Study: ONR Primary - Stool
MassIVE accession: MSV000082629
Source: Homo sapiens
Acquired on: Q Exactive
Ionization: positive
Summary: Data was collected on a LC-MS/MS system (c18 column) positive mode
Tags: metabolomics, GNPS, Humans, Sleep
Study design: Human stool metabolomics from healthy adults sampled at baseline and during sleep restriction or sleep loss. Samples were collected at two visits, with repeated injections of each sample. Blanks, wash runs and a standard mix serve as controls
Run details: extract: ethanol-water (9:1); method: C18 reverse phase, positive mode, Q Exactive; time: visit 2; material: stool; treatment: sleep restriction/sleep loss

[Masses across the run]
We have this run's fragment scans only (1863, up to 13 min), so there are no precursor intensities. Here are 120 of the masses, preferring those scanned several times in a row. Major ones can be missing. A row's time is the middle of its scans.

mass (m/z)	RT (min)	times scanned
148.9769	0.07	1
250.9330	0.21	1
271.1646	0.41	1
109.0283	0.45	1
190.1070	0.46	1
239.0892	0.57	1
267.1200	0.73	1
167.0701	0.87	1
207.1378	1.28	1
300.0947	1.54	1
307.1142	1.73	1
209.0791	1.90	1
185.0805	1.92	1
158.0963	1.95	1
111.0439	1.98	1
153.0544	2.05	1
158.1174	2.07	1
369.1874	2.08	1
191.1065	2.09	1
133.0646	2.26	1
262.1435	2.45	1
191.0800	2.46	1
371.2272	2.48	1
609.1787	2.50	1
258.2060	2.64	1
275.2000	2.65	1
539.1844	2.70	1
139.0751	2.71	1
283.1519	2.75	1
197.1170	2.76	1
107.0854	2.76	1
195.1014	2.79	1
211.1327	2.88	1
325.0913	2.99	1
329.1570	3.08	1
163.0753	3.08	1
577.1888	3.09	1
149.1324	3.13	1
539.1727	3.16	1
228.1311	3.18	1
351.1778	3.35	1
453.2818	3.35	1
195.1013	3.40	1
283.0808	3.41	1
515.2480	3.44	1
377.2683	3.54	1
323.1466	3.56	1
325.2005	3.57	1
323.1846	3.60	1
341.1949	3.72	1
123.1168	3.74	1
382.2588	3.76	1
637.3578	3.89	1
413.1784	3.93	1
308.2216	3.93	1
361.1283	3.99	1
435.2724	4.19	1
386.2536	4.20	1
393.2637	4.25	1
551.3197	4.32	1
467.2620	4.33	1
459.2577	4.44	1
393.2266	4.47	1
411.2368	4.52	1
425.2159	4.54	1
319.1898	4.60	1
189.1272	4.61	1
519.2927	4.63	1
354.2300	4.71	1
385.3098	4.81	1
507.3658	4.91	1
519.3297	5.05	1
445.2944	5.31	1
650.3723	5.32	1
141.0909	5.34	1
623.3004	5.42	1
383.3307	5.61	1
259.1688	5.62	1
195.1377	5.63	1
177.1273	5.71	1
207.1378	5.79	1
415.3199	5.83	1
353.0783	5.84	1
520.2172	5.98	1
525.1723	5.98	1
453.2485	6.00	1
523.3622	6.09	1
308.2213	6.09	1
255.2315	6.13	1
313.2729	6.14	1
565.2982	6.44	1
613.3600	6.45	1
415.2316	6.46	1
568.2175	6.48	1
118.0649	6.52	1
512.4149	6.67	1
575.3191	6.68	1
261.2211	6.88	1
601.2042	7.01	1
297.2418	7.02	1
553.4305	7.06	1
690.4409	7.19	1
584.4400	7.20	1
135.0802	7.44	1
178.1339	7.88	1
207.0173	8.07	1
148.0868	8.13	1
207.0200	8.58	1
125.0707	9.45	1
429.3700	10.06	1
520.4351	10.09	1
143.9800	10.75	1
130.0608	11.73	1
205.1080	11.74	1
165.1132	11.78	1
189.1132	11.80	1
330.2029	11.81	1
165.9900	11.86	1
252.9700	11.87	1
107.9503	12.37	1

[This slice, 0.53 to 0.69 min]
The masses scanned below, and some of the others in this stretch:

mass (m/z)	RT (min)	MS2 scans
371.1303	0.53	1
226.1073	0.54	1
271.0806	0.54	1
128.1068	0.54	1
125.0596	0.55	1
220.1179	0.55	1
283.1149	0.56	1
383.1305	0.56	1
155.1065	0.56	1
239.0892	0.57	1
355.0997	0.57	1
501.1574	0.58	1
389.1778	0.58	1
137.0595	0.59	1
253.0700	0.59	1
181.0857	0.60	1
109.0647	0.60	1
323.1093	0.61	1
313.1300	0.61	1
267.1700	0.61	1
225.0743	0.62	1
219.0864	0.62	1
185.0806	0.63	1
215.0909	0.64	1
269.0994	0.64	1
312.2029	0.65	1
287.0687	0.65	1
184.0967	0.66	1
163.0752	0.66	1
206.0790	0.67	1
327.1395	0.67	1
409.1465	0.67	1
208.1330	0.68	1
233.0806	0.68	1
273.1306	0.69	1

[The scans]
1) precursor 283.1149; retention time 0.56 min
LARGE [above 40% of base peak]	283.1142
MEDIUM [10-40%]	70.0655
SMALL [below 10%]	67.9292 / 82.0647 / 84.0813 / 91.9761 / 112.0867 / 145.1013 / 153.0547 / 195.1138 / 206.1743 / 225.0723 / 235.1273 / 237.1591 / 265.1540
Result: By mass alone: 145.1013 C11H13+, 112.0867 C5H10N3+, 82.0647 C5H8N+, 70.0655 C4H8N+. No confident formula. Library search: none.

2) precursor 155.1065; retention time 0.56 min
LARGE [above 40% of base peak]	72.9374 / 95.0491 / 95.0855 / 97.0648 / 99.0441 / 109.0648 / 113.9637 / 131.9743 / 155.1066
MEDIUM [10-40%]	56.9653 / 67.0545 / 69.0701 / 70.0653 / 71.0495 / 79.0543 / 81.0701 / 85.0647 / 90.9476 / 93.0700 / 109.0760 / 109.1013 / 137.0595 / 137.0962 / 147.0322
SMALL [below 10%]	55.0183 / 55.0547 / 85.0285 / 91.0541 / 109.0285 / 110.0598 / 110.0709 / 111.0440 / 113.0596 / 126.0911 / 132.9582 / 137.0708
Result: Precursor loses H2O to 137.0962, C2H6O to 109.0648, C4H8 to 99.0441, C2H4O2 to 95.0855. By mass alone: 137.0962 C9H13O+, 126.0911 C7H12NO+, 113.0596 C6H9O2+, 111.0440 C6H7O2+, 110.0598 C6H8NO+, 109.1013 C8H13+, 109.0760 C6H9N2+, 109.0648 C7H9O+, 99.0441 C5H7O2+, 97.0648 C6H9O+, 95.0855 C7H11+, 95.0491 C6H7O+, 93.0700 C7H9+, 85.0647 C5H9O+, 85.0285 C4H5O2+, 81.0701 C6H9+, 79.0543 C6H7+, 71.0495 C4H7O+, 69.0701 C5H9+, 67.0545 C5H7+, 55.0547 C4H7+, 55.0183 C3H3O+. No confident formula. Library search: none.

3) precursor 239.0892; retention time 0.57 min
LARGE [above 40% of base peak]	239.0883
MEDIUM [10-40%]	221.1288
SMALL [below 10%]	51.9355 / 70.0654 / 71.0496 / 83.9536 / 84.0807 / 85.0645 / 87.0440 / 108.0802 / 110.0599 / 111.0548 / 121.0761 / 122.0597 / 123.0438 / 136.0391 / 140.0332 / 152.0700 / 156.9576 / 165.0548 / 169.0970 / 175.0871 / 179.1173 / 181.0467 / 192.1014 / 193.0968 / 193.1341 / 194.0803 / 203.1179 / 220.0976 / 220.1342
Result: By mass alone: 169.0970 C8H13N2O2+, 123.0438 C7H7O2+, 121.0761 C7H9N2+, 111.0548 C5H7N2O+, 110.0599 C6H8NO+, 108.0802 C7H10N+, 87.0440 C4H7O2+, 85.0645 C5H9O+, 84.0807 C5H10N+, 71.0496 C4H7O+, 70.0654 C4H8N+. No confident formula. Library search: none.

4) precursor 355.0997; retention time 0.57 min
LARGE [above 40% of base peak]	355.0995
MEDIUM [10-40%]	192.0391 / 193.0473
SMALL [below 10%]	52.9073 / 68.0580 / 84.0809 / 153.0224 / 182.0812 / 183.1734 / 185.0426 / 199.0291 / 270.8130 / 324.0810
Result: Precursor loses C6H10O5 to 193.0473. By mass alone: 84.0809 C5H10N+. No confident formula. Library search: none.

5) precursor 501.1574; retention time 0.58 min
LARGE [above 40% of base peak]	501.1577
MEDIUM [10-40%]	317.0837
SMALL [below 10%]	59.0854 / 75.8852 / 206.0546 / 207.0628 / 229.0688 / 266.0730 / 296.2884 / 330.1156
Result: Likely formula C20H30O13 ([M+Na]+, ion C20H30NaO13+).
Fragment ions: m/z 206.0546 C9H11NaO4+•; m/z 207.0628 C9H12NaO4+; m/z 229.0688 C8H14NaO6+; m/z 317.0837 C11H18NaO9+; m/z 501.1577 C20H30NaO13+ (precursor)

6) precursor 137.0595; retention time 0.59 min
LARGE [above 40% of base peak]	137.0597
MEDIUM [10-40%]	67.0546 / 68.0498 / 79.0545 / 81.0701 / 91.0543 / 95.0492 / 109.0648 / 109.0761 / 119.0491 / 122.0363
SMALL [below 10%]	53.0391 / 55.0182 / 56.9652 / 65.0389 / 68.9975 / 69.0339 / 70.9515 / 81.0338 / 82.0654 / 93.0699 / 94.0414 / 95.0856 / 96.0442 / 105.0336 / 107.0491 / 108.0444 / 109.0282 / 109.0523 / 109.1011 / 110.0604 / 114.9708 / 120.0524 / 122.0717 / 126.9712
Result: Ion formula C8H9O2+; adduct and structure open. May be an in-source fragment.
Fragment ions: m/z 53.0391 C4H5+; m/z 55.0182 C3H3O+; m/z 65.0389 C5H5+; m/z 67.0546 C5H7+; m/z 69.0339 C4H5O+; m/z 79.0545 C6H7+; m/z 81.0338 C5H5O+; m/z 81.0701 C6H9+; m/z 91.0543 C7H7+; m/z 93.0699 C7H9+; m/z 94.0414 C6H6O+•; m/z 95.0492 C6H7O+; m/z 105.0336 C7H5O+; m/z 107.0491 C7H7O+; m/z 109.0282 C6H5O2+; m/z 109.0648 C7H9O+; m/z 119.0491 C8H7O+; m/z 122.0363 C7H6O2+•; m/z 137.0597 C8H9O2+ (precursor)

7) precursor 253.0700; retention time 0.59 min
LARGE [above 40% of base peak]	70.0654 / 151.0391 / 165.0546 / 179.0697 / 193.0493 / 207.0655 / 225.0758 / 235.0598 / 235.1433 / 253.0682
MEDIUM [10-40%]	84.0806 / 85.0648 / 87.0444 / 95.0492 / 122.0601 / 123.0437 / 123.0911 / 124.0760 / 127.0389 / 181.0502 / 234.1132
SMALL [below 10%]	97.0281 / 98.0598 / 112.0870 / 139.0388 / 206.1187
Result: Precursor loses H2O to 235.0598, CO to 225.0758, CH2O2 to 207.0655, C2H2O3 to 179.0697. By mass alone: 139.0388 C7H7O3+, 127.0389 C6H7O3+, 123.0437 C7H7O2+, 122.0601 C7H8NO+, 112.0870 C5H10N3+, 98.0598 C5H8NO+, 97.0281 C5H5O2+, 95.0492 C6H7O+, 87.0444 C4H7O2+, 85.0648 C5H9O+, 70.0654 C4H8N+. No confident formula. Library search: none.

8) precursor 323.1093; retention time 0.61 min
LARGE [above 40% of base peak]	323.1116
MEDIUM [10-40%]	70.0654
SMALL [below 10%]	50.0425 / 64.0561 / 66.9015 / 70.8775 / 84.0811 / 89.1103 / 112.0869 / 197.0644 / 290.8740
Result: By mass alone: 112.0869 C5H10N3+, 84.0811 C5H10N+, 70.0654 C4H8N+. No confident formula. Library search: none.

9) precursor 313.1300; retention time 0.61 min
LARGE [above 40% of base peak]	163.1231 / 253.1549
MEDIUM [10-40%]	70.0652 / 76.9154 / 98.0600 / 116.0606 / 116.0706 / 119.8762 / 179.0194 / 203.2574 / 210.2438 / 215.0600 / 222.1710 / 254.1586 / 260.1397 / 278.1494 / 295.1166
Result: By mass alone: 163.1231 C10H15N2+, 116.0706 C5H10NO2+, 98.0600 C5H8NO+, 70.0652 C4H8N+. No confident formula. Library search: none.

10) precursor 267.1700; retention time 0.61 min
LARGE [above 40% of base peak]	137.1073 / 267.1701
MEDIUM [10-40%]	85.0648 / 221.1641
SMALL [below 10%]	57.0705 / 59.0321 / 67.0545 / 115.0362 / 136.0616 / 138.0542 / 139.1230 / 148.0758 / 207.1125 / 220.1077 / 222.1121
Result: Ion formula C14H23N2O3+; adduct and structure open.
Fragment ions: m/z 57.0705 C4H9+; m/z 67.0545 C5H7+; m/z 85.0648 C5H9O+; m/z 137.1073 C8H13N2+; m/z 138.0542 C7H8NO2+; m/z 221.1641 C13H21N2O+; m/z 222.1121 C12H16NO3+; m/z 267.1701 C14H23N2O3+ (precursor)

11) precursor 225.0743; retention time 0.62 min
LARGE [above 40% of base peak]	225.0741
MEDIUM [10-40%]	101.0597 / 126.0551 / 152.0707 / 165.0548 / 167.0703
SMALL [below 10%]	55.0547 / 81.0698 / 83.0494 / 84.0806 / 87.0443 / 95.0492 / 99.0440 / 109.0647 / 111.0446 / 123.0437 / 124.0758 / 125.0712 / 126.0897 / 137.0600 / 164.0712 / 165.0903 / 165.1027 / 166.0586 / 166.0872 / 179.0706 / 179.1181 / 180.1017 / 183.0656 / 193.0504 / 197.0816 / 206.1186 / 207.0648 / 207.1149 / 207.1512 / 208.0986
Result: Precursor loses H2O to 207.0648. By mass alone: 152.0707 C8H10NO2+, 137.0600 C8H9O2+, 111.0446 C6H7O2+, 109.0647 C7H9O+, 101.0597 C5H9O2+, 99.0440 C5H7O2+, 95.0492 C6H7O+, 87.0443 C4H7O2+, 83.0494 C5H7O+, 81.0698 C6H9+, 55.0547 C4H7+. No confident formula. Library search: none.

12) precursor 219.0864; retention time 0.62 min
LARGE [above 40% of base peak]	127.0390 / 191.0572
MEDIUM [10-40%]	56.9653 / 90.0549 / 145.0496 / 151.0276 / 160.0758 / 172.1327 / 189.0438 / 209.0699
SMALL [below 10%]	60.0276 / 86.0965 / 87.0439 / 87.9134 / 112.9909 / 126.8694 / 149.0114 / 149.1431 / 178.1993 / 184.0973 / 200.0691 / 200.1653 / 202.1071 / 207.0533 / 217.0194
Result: Tentative composition C9H15O6+. A better scan would help confirm this.

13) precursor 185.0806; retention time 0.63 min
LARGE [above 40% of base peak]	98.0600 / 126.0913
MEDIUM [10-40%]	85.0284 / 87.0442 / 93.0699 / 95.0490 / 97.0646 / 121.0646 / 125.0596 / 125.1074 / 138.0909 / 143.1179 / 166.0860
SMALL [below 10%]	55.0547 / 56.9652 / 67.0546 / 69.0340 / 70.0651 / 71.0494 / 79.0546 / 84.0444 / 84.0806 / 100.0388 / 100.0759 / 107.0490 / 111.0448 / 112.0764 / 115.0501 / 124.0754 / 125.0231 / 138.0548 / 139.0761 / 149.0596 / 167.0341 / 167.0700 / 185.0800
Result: Ion formula C9H13O4+; adduct and structure open. Much of the strong signal is not assigned to this ion.

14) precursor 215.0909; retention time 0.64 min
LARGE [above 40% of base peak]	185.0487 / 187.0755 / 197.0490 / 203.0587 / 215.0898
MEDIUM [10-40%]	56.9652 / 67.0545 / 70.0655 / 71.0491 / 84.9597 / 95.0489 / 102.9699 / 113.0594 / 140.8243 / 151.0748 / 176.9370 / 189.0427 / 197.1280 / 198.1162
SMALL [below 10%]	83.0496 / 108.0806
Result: Precursor loses CH2O2 + H2O to 151.0748. By mass alone: 113.0594 C6H9O2+, 108.0806 C7H10N+, 95.0489 C6H7O+, 83.0496 C5H7O+, 71.0491 C4H7O+, 70.0655 C4H8N+, 67.0545 C5H7+. No confident formula. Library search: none.

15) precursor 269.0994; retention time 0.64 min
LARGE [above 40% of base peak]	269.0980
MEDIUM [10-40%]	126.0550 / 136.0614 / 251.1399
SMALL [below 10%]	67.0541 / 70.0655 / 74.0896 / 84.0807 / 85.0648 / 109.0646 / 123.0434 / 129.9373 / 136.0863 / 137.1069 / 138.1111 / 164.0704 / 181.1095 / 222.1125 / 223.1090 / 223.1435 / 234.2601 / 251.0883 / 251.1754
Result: Precursor loses H2O to 251.0883. By mass alone: 137.1069 C8H13N2+, 136.0614 C5H6N5+, 126.0550 C6H8NO2+, 109.0646 C7H9O+, 85.0648 C5H9O+, 84.0807 C5H10N+, 70.0655 C4H8N+, 67.0541 C5H7+. No confident formula. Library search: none.

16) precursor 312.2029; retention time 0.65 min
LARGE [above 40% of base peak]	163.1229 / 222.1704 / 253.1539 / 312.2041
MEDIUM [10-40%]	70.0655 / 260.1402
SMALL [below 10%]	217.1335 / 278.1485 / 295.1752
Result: Level 4: C14H25N5O3 | [M+H]+.
Fragment ions: m/z 70.0655 C4H8N+; m/z 163.1229 C10H15N2+; m/z 217.1335 C13H17N2O+; m/z 222.1704 C11H20N5+; m/z 253.1539 C13H21N2O3+; m/z 312.2041 C14H26N5O3+ (precursor)

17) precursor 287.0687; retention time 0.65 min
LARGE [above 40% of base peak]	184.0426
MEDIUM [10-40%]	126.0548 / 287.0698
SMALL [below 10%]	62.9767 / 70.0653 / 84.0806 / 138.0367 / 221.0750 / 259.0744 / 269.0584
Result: Ion formula C11H15N2O5S+; adduct and structure open.
Fragment ions: m/z 126.0548 C6H8NO2+; m/z 138.0367 C7H8NS+; m/z 184.0426 C8H10NO2S+; m/z 259.0744 C10H15N2O4S+; m/z 269.0584 C11H13N2O4S+; m/z 287.0698 C11H15N2O5S+ (precursor)

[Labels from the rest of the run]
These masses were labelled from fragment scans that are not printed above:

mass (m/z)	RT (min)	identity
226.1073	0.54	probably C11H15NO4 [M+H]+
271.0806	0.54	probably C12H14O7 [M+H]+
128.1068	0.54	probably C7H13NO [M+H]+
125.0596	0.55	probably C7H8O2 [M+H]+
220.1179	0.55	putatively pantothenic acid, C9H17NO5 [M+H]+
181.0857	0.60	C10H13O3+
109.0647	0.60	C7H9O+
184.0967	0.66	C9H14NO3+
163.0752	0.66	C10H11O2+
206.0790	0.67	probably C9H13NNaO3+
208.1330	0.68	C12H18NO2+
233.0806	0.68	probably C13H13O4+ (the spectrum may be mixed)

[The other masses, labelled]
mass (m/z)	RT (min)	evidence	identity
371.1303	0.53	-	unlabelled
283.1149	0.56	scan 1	unlabelled
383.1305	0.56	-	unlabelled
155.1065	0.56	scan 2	unlabelled
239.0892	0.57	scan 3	unlabelled
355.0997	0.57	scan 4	unlabelled
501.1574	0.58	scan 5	probably C20H30O13 [M+Na]+
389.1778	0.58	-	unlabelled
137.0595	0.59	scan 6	C8H9O2+
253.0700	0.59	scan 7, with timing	probably [M+H-H2O]+ of the molecule that gives 271.0806 (C12H14O7)
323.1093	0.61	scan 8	unlabelled
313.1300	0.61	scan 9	unlabelled
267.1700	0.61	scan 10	C14H23N2O3+
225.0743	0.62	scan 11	unlabelled
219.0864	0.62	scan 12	tentatively C9H15O6+
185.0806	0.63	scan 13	probably C9H13O4+ (the spectrum may be mixed)
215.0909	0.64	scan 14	unlabelled
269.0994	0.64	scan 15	unlabelled
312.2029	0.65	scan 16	probably C14H25N5O3 [M+H]+
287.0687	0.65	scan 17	C11H15N2O5S+
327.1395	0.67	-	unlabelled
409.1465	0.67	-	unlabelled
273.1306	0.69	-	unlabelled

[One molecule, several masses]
- At 0.54 min, 2 masses probably come from one molecule, C12H14O7: 271.0806 [M+H]+ and 253.0700 [M+H-H2O]+.